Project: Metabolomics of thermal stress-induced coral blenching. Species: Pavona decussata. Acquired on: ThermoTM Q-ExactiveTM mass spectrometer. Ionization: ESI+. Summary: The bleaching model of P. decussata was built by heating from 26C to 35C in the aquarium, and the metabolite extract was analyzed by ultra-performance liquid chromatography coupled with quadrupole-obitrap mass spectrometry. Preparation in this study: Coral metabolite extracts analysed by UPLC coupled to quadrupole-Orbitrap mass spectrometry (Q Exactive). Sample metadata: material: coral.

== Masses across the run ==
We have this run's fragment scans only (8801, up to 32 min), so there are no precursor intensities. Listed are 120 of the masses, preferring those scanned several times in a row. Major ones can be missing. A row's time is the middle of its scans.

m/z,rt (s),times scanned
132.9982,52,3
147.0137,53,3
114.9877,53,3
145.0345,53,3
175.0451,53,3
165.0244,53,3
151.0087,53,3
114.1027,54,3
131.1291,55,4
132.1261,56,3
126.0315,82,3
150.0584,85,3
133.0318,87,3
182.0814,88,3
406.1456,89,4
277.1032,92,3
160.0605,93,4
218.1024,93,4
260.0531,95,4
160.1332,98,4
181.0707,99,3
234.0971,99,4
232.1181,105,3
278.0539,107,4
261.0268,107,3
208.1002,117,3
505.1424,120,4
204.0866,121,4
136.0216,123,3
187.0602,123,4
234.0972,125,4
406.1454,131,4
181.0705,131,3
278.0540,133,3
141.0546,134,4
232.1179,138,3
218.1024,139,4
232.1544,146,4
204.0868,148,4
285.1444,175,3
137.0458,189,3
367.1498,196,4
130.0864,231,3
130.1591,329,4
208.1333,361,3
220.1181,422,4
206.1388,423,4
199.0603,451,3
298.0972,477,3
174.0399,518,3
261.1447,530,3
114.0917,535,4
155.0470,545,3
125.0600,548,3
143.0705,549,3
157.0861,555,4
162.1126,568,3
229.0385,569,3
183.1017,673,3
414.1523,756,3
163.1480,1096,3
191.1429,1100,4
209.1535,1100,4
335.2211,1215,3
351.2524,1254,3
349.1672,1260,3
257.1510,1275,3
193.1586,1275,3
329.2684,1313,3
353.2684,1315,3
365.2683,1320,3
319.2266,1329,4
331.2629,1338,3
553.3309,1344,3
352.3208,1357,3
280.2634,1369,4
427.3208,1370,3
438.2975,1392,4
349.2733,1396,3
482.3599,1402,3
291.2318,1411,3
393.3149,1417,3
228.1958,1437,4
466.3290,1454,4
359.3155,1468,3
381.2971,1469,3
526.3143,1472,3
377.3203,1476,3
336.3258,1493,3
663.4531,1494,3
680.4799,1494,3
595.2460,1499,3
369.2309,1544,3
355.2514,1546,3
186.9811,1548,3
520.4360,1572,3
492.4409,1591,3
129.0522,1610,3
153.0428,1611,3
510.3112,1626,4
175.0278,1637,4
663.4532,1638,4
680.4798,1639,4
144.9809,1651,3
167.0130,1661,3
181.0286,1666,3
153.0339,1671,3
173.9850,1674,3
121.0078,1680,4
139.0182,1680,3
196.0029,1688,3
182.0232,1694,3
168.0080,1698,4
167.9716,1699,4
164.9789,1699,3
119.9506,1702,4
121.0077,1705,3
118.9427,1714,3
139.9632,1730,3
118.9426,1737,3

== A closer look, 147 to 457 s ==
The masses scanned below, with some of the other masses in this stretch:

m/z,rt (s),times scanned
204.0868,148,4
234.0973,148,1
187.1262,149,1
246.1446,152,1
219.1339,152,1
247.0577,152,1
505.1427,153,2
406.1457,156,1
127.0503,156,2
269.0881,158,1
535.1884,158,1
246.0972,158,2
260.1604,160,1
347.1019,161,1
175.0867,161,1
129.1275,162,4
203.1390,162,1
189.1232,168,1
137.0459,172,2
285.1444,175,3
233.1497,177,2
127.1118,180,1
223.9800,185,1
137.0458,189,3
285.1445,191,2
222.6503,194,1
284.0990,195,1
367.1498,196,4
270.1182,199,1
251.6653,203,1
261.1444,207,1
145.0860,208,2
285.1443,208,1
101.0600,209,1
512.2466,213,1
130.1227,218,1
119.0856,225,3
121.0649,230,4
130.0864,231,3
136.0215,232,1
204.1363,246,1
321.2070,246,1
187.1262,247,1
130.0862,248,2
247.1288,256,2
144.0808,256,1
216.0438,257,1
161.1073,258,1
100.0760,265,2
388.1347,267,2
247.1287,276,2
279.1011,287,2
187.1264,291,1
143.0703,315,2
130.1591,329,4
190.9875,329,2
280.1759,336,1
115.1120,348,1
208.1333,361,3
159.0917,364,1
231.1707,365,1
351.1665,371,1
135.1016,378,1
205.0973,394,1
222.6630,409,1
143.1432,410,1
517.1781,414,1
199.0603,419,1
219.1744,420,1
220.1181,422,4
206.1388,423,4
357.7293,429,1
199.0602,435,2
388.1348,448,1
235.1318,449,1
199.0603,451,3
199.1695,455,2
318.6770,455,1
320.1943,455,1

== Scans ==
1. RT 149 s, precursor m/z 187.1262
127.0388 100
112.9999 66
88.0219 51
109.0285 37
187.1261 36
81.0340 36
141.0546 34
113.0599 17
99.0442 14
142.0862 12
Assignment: Ion formula probably C9H19N2S+. This spectrum alone may not be enough to confirm it. Some main peaks are unassigned, so the spectrum may be mixed.

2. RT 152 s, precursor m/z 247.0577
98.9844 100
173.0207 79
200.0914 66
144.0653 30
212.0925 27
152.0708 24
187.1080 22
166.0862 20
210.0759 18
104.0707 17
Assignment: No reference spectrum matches. No formula scored well. Small ions: 144.0653 C6H10NO3+, 104.0707 C4H10NO2+.

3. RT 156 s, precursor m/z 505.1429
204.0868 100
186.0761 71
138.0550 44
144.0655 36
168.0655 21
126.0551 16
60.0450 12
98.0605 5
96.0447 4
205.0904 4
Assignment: The ion is C16H30N2O14P+.
Peak assignments:
m/z 60.0450 C2H6NO+
m/z 96.0447 C5H6NO+
m/z 98.0605 C5H8NO+
m/z 126.0551 C6H8NO2+
m/z 138.0550 C7H8NO2+
m/z 144.0655 C6H10NO3+
m/z 168.0655 C8H10NO3+
m/z 186.0761 C8H12NO4+
m/z 204.0868 C8H14NO5+

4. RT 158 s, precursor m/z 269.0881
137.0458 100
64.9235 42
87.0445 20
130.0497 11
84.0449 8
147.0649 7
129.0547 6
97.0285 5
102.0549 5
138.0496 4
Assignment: [M+H]+ of C10H12N4O5; a weak lead is Inosine, O=c1nc[nH]c2c1ncn2C1OC(CO)C(O)C1O or something close to it.
Peak assignments:
m/z 84.0449 C4H6NO+
m/z 87.0445 C4H7O2+
m/z 97.0285 C5H5O2+
m/z 102.0549 C4H8NO2+
m/z 129.0547 C6H9O3+
m/z 130.0497 C5H8NO3+
m/z 137.0458 C5H5N4O+
m/z 147.0649 C6H11O4+

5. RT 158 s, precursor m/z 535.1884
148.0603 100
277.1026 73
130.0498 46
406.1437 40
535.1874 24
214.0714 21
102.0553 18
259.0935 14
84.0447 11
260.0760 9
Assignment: Likely formula C20H30N4O13 ([M+H]+, ion C20H31N4O13+).
Ranked candidates for C20H30N4O13 [M+H]+:
NC(CCC(=O)NC(CCC(=O)NC(CCC(=O)NC(CCC(=O)O)C(=O)O)C(=O)O)C(=O)O)C(=O)O (in silico), p=15%
NC(CCC(=O)NC(CCC(=O)NC(CCC(=O)O)C(=O)NC(CCC(=O)O)C(=O)O)C(=O)O)C(=O)O, p=14%
NC(CCC(=O)NC(CCC(=O)O)C(=O)NC(CCC(=O)NC(CCC(=O)O)C(=O)O)C(=O)O)C(=O)O, p=10%
not listed, p=61%
Peak assignments:
m/z 84.0447 C4H6NO+
m/z 102.0553 C4H8NO2+
m/z 130.0498 C5H8NO3+
m/z 148.0603 C5H10NO4+
m/z 214.0714 C9H12NO5+
m/z 259.0935 C10H15N2O6+
m/z 277.1026 C10H17N2O7+
m/z 535.1874 C20H31N4O13+ (precursor)

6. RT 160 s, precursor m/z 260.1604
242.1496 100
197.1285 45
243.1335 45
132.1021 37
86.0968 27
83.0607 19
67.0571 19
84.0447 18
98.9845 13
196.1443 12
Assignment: Likely formula C11H21N3O4 ([M+H]+, ion C11H22N3O4+).
Ranked candidates for C11H21N3O4 [M+H]+:
Gln-Ile, CCC(C)C(NC(=O)C(N)CCC(N)=O)C(=O)O, p=10%
Gln-Leu, CC(C)CC(NC(=O)C(N)CCC(N)=O)C(=O)O, p=6%
not listed, p=84%
Peak assignments:
m/z 83.0607 C4H7N2+
m/z 84.0447 C4H6NO+
m/z 86.0968 C5H12N+
m/z 132.1021 C6H14NO2+
m/z 196.1443 C10H18N3O+ loss of CH2O2 + H2O
m/z 197.1285 C10H17N2O2+ loss of CH5NO2
m/z 242.1496 C11H20N3O3+ loss of H2O
m/z 243.1335 C11H19N2O4+ loss of NH3

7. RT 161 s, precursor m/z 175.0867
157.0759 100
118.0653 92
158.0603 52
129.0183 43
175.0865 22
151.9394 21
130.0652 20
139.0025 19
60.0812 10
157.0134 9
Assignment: Likely formula C10H10N2O ([M+H]+, ion C10H11N2O+).
Ranked candidates for C10H10N2O [M+H]+:
2-amino-1-(1H-indol-3-yl)ethanone, NCC(=O)c1c[nH]c2ccccc12, p=33%
not listed, p=67%
Peak assignments:
m/z 118.0653 C8H8N+ loss of C2H3NO
m/z 130.0652 C9H8N+ loss of CH3NO
m/z 157.0759 C10H9N2+ loss of H2O
m/z 158.0603 C10H8NO+ loss of NH3
m/z 175.0865 C10H11N2O+ (precursor)

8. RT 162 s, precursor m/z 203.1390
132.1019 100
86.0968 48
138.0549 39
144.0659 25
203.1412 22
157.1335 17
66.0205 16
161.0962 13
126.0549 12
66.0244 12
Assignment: Likely formula C9H18N2O3 ([M+H]+, ion C9H19N2O3+).
Ranked candidates for C9H18N2O3 [M+H]+:
Ala-Leu, CC(C)CC(NC(=O)C(C)N)C(=O)O, p=21%
Ala-Ile, CCC(C)C(NC(=O)C(C)N)C(=O)O, p=7%
not listed, p=72%
Peak assignments:
m/z 66.0205 C3H2N2+•
m/z 86.0968 C5H12N+
m/z 126.0549 C6H8NO2+
m/z 132.1019 C6H14NO2+ loss of C3H5NO
m/z 144.0659 C6H10NO3+ loss of C3H9N
m/z 157.1335 C8H17N2O+ loss of CH2O2
m/z 203.1412 C9H19N2O3+ (precursor)

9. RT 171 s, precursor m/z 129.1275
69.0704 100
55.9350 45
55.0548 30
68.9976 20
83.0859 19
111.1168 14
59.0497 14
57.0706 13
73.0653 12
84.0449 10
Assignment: Likely formula C8H16O ([M+H]+, ion C8H17O+).
Ranked candidates for C8H16O [M+H]+:
1-Octen-3-ol, C=CC(O)CCCCC, p=9%
2,5-dimethylhexanal, CC(C)CCC(C)C=O, p=4%
2-methylheptanal, CCCCCC(C)C=O, p=3%
not listed, p=84%
Peak assignments:
m/z 55.0548 C4H7+ loss of C4H10O
m/z 57.0706 C4H9+ loss of C4H8O
m/z 59.0497 C3H7O+ loss of C5H10
m/z 69.0704 C5H9+ loss of C3H8O
m/z 73.0653 C4H9O+ loss of C4H8
m/z 83.0859 C6H11+ loss of C2H6O
m/z 111.1168 C8H15+ loss of H2O

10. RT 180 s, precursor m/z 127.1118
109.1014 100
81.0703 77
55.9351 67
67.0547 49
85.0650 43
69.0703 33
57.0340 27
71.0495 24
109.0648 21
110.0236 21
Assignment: Likely formula C8H14O ([M+H]+, ion C8H15O+).
Ranked candidates for C8H14O [M+H]+:
Oct-1-en-3-one, C=CC(=O)CCCCC, p=34%
2-methylhept-4-enal, CCC=CCC(C)C=O, p=14%
5-Octenal, CCC=CCCCC=O, p=11%
6-methylhept-5-enal, CC(C)=CCCCC=O, p=6%
2,5-dimethylhex-4-enal, CC(C)=CCC(C)C=O, p=5%
not listed, p=30%
Peak assignments:
m/z 57.0340 C3H5O+ loss of C5H10
m/z 67.0547 C5H7+ loss of C3H8O
m/z 69.0703 C5H9+ loss of C3H6O
m/z 71.0495 C4H7O+ loss of C4H8
m/z 81.0703 C6H9+ loss of C2H6O
m/z 85.0650 C5H9O+ loss of C3H6
m/z 109.1014 C8H13+ loss of H2O

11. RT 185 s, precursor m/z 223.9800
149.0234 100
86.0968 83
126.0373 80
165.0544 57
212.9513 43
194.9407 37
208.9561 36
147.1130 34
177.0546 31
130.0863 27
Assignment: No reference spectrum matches. No formula scored well.

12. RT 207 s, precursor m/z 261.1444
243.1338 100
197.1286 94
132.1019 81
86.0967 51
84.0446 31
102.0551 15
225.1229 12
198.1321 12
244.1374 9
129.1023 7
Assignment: Likely formula C11H20N2O5 ([M+H]+, ion C11H21N2O5+).
Ranked candidates for C11H20N2O5 [M+H]+:
Glu-Leu, CC(C)CC(NC(=O)C(N)CCC(=O)O)C(=O)O, p=34%
glutamylisoleucine, CCC(C)C(NC(=O)C(N)CCC(=O)O)C(=O)O, p=5%
not listed, p=61%
Peak assignments:
m/z 84.0446 C4H6NO+
m/z 86.0967 C5H12N+
m/z 102.0551 C4H8NO2+
m/z 129.1023 C6H13N2O+
m/z 132.1019 C6H14NO2+
m/z 197.1286 C10H17N2O2+ loss of CH2O2 + H2O
m/z 225.1229 C11H17N2O3+ loss of 2 H2O
m/z 243.1338 C11H19N2O4+ loss of H2O

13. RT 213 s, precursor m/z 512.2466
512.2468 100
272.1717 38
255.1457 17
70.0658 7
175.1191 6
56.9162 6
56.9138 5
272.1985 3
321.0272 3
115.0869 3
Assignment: Likely formula C21H33N7O8 ([M+H]+, ion C21H34N7O8+).
Ranked candidates for C21H33N7O8 [M+H]+:
N=C(N)NCCCC(NC(=O)C1CCCN1C(=O)C(CCC(=O)O)NC(=O)C1CCC(=O)N1)C(=O)O (in silico), p=13%
not listed, p=87%
Peak assignments:
m/z 70.0658 C4H8N+
m/z 115.0869 C5H11N2O+
m/z 175.1191 C6H15N4O2+
m/z 255.1457 C11H19N4O3+
m/z 272.1717 C11H22N5O3+
m/z 512.2468 C21H34N7O8+ (precursor)

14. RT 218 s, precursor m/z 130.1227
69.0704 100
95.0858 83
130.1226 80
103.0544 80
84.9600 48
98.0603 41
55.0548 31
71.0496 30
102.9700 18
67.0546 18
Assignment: The ion is C7H16NO+.
Peak assignments:
m/z 55.0548 C4H7+ loss of C3H9NO
m/z 67.0546 C5H7+
m/z 69.0704 C5H9+ loss of C2H7NO
m/z 71.0496 C4H7O+ loss of C3H9N
m/z 95.0858 C7H11+ loss of H2O + NH3
m/z 130.1226 C7H16NO+ (precursor)

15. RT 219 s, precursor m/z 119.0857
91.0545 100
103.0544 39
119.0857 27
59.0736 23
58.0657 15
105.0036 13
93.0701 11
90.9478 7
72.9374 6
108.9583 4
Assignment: The ion is C9H11+.
Peak assignments:
m/z 91.0545 C7H7+ loss of C2H4
m/z 93.0701 C7H9+ loss of C2H2
m/z 103.0544 C8H7+ loss of CH4
m/z 119.0857 C9H11+ (precursor)

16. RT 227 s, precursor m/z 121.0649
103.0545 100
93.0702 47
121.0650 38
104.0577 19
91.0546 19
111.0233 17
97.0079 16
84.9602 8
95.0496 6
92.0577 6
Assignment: The ion is C8H9O+.
Peak assignments:
m/z 91.0546 C7H7+ loss of CH2O
m/z 93.0702 C7H9+ loss of CO
m/z 95.0496 C6H7O+ loss of C2H2
m/z 103.0545 C8H7+ loss of H2O
m/z 121.0650 C8H9O+ (precursor)

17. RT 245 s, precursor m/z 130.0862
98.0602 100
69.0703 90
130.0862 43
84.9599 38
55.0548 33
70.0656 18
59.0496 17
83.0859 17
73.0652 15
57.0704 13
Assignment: The ion is C6H12NO2+.
Peak assignments:
m/z 55.0548 C4H7+ loss of C2H5NO2
m/z 57.0704 C4H9+ loss of C2H3NO2
m/z 59.0496 C3H7O+ loss of C3H5NO
m/z 69.0703 C5H9+ loss of CH3NO2
m/z 70.0656 C4H8N+ loss of C2H4O2
m/z 73.0652 C4H9O+ loss of C2H3NO
m/z 98.0602 C5H8NO+ loss of CH4O
m/z 130.0862 C6H12NO2+ (precursor)

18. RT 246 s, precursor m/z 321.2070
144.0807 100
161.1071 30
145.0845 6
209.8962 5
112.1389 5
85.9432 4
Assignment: The ion is C20H25N4+. Likely class: Indoles and derivatives.
Peak assignments:
m/z 144.0807 C10H10N+
m/z 161.1071 C10H13N2+

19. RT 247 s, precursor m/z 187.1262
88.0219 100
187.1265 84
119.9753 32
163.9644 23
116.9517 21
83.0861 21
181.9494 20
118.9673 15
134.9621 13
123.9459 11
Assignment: Ion formula probably C9H19N2S+.

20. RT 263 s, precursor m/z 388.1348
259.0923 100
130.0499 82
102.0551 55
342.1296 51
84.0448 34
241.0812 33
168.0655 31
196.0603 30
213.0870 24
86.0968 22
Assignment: The ion is C15H22N3O9+.
Peak assignments:
m/z 84.0448 C4H6NO+
m/z 86.0968 C5H12N+
m/z 102.0551 C4H8NO2+
m/z 130.0499 C5H8NO3+
m/z 168.0655 C8H10NO3+
m/z 196.0603 C9H10NO4+
m/z 213.0870 C9H13N2O4+
m/z 259.0923 C10H15N2O6+
m/z 342.1296 C14H20N3O7+ loss of CH2O2

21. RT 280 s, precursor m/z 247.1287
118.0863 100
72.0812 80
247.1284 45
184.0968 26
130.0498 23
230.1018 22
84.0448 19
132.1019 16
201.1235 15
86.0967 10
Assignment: Likely formula C10H18N2O5 ([M+H]+, ion C10H19N2O5+).
Ranked candidates for C10H18N2O5 [M+H]+:
gamma-glutamylvaline, CC(C)C(NC(=O)CCC(N)C(=O)O)C(=O)O, p=34%
2-amino-5-[[(1S)-1-carboxybutyl]amino]-5-oxopentanoic acid, CCCC(NC(=O)CCC(N)C(=O)O)C(=O)O, p=10%
H-glu-val-oh, CC(C)C(NC(=O)C(N)CCC(=O)O)C(=O)O, p=3%
not listed, p=53%
Peak assignments:
m/z 72.0812 C4H10N+
m/z 84.0448 C4H6NO+
m/z 86.0967 C5H12N+
m/z 118.0863 C5H12NO2+
m/z 130.0498 C5H8NO3+
m/z 132.1019 C6H14NO2+
m/z 184.0968 C9H14NO3+ loss of CH5NO2
m/z 201.1235 C9H17N2O3+ loss of CH2O2
m/z 230.1018 C10H16NO5+ loss of NH3
m/z 247.1284 C10H19N2O5+ (precursor)

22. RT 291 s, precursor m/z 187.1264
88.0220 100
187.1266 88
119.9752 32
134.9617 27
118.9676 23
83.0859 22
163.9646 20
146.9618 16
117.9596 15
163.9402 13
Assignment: Reads as inorganic or metal-containing ion.

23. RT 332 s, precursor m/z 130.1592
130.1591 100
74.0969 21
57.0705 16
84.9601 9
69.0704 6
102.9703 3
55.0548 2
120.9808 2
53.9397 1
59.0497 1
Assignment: The ion is C8H20N+. Likely class: Organonitrogen compounds.
Peak assignments:
m/z 55.0548 C4H7+
m/z 57.0705 C4H9+ loss of C4H11N
m/z 69.0704 C5H9+
m/z 74.0969 C4H12N+ loss of C4H8
m/z 130.1591 C8H20N+ (precursor)

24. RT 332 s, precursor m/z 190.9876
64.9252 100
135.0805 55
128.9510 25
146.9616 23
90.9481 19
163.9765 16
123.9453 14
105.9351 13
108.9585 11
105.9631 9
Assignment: Reads as inorganic or metal-containing ion.

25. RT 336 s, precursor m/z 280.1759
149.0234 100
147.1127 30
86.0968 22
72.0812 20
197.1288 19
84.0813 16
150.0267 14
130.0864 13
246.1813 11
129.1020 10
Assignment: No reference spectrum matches. No formula scored well. Small ions: 147.1127 C6H15N2O2+, 130.0864 C6H12NO2+, 86.0968 C5H12N+, 84.0813 C5H10N+, 72.0812 C4H10N+.

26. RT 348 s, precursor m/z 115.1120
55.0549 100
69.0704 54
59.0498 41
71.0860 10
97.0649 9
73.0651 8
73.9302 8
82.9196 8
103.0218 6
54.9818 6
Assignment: Likely formula C7H14O ([M+H]+, ion C7H15O+).
Ranked candidates for C7H14O [M+H]+:
3-Methylhexanal, CCCC(C)CC=O, p=8%
4-methyl-2-hexanone, CCC(C)CC(C)=O, p=8%
Heptanal, CCCCCCC=O, p=7%
5-Methyl-2-hexanone, CC(=O)CCC(C)C, p=6%
heptan-2-one, CCCCCC(C)=O, p=6%
not listed, p=65%
Peak assignments:
m/z 55.0549 C4H7+ loss of C3H8O
m/z 59.0498 C3H7O+ loss of C4H8
m/z 69.0704 C5H9+ loss of C2H6O
m/z 71.0860 C5H11+ loss of C2H4O
m/z 73.0651 C4H9O+ loss of C3H6

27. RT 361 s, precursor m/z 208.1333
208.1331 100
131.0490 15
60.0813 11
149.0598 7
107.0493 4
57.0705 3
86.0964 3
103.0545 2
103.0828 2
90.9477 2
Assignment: The ion is C12H18NO2+.
Peak assignments:
m/z 57.0705 C4H9+
m/z 60.0813 C3H10N+
m/z 86.0964 C5H12N+
m/z 103.0545 C8H7+
m/z 107.0493 C7H7O+
m/z 131.0490 C9H7O+
m/z 149.0598 C9H9O2+ loss of C3H9N
m/z 208.1331 C12H18NO2+ (precursor)

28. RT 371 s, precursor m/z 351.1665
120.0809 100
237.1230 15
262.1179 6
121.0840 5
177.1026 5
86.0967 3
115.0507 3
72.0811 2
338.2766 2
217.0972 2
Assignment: Ion formula probably C16H23N4O5+.
Ranked candidates for C16H22N4O5 [M+H]+:
CC(NC(=O)C(Cc1ccccc1)NC(=O)CN)C(=O)NCC(=O)O (in silico), p=9%
Gly-Phe-Gln, NCC(=O)NC(Cc1ccccc1)C(=O)NC(CCC(N)=O)C(=O)O, p=8%
not listed, p=83%
Peak assignments:
m/z 120.0809 C8H10N+
m/z 177.1026 C10H13N2O+
m/z 237.1230 C12H17N2O3+

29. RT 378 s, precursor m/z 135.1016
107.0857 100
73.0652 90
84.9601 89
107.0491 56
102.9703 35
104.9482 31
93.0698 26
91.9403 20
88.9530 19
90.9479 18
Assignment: Likely formula C6H14O3 ([M+H]+, ion C6H15O3+). Some main peaks are unassigned, so the spectrum may be mixed.

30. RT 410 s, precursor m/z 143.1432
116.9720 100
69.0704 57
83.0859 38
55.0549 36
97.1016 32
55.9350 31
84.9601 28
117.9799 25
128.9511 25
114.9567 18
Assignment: Likely formula C9H18O ([M+H]+, ion C9H19O+). Some main peaks are unassigned, so the spectrum may be mixed.

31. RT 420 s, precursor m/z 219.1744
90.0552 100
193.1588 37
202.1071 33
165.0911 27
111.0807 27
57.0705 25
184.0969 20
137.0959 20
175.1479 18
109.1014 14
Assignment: Ion formula probably C15H23O+. Some main peaks are unassigned, so the spectrum may be mixed.

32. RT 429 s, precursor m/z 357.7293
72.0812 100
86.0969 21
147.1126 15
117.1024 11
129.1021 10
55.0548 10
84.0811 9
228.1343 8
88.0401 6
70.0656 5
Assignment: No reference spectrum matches. No formula scored well. Small ions: 147.1126 C6H15N2O2+, 129.1021 C6H13N2O+, 117.1024 C5H13N2O+, 88.0401 C3H6NO2+, 86.0969 C5H12N+, 84.0811 C5H10N+, 72.0812 C4H10N+, 70.0656 C4H8N+, 55.0548 C4H7+.

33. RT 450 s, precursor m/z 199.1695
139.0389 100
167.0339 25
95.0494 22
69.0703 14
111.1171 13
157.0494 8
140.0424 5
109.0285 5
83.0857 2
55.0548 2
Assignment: Ion formula probably C12H23O2+. This spectrum alone may not be enough to confirm it. Some main peaks are unassigned, so the spectrum may be mixed.

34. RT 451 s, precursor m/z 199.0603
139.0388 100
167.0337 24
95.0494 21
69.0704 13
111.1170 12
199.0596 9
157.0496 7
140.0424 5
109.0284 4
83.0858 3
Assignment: Likely formula C9H10O5 ([M+H]+, ion C9H11O5+).
Peak assignments:
m/z 69.0704 C5H9+
m/z 95.0494 C6H7O+
m/z 109.0284 C6H5O2+ loss of C3H6O3
m/z 139.0388 C7H7O3+ loss of C2H4O2
m/z 157.0496 C7H9O4+ loss of C2H2O
m/z 167.0337 C8H7O4+ loss of CH4O
m/z 199.0596 C9H11O5+ (precursor)

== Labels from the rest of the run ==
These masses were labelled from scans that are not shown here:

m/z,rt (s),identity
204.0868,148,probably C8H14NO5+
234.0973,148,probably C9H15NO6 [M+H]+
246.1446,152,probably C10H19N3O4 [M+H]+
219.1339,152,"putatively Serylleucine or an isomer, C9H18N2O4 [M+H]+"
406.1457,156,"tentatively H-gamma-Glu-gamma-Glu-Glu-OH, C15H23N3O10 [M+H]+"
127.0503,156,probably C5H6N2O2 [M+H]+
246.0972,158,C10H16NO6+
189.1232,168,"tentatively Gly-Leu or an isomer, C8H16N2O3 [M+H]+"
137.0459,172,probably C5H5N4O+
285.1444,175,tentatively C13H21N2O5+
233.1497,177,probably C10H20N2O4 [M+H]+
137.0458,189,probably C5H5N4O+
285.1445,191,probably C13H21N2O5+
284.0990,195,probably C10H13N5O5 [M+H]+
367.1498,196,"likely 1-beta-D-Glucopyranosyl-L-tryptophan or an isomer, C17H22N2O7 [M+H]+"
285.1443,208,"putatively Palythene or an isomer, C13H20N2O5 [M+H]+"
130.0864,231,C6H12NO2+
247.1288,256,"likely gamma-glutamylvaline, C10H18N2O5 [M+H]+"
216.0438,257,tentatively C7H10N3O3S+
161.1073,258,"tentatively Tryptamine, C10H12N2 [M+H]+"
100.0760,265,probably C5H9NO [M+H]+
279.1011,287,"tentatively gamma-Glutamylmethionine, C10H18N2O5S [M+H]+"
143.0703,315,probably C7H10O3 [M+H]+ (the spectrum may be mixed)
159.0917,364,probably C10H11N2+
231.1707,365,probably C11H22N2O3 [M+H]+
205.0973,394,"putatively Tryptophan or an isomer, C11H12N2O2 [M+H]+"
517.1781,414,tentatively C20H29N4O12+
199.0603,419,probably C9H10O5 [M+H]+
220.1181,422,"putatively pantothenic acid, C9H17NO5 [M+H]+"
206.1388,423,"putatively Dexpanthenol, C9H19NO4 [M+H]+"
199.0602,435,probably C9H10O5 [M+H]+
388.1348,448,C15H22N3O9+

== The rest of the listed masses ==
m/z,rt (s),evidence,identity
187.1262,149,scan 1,tentatively C9H19N2S+ (the spectrum may be mixed)
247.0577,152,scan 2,unknown
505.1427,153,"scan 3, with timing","C16H30N2O14P+, though it may just be [2M+K]+ of the molecule that gives 234.0973 (C9H15NO6)"
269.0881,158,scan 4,"tentatively Inosine or an isomer, C10H12N4O5 [M+H]+"
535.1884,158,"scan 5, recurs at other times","probably C20H30N4O13 [M+H]+ (perhaps background, or a peak's tail)"
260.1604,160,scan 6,probably C11H21N3O4 [M+H]+
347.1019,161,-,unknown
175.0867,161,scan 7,probably C10H10N2O [M+H]+
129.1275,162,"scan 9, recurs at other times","probably C8H16O [M+H]+ (perhaps background, or a peak's tail)"
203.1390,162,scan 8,probably C9H18N2O3 [M+H]+
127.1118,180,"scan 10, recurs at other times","probably C8H14O [M+H]+ (perhaps background, or a peak's tail)"
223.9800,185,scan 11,unknown
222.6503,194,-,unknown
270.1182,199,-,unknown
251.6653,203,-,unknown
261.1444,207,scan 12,probably C11H20N2O5 [M+H]+
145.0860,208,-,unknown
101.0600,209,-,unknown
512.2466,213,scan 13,probably C21H33N7O8 [M+H]+
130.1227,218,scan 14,C7H16NO+
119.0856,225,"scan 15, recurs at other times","C9H11+ (perhaps background, or a peak's tail)"
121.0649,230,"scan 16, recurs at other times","C8H9O+ (perhaps background, or a peak's tail)"
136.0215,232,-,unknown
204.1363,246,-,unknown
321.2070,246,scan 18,C20H25N4+
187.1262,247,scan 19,tentatively C9H19N2S+
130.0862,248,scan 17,C6H12NO2+
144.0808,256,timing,probably [M+H-NH3]+ of the molecule that gives 161.1073 (tentatively Tryptamine)
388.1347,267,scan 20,C15H22N3O9+
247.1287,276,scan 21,probably C10H18N2O5 [M+H]+
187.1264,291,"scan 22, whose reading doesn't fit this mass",unknown
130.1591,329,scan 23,C8H20N+
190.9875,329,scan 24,probably an inorganic or metal-containing ion
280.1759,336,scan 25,unknown
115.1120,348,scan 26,probably C7H14O [M+H]+
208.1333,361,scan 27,C12H18NO2+
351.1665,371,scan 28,tentatively C16H23N4O5+
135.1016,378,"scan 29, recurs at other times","probably C6H14O3 [M+H]+ (the spectrum may be mixed) (perhaps background, or a peak's tail)"
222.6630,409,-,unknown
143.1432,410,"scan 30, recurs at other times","probably C9H18O [M+H]+ (the spectrum may be mixed) (perhaps background, or a peak's tail)"
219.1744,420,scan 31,tentatively C15H23O+ (the spectrum may be mixed)
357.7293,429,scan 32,unknown
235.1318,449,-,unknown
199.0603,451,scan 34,probably C9H10O5 [M+H]+
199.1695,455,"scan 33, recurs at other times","tentatively C12H23O2+ (the spectrum may be mixed) (perhaps background, or a peak's tail)"
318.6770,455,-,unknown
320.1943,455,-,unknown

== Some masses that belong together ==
- At 258 s, 2 masses probably come from one molecule, tentatively Tryptamine (C10H12N2): 161.1073 [M+H]+ and 144.0808 [M+H-NH3]+.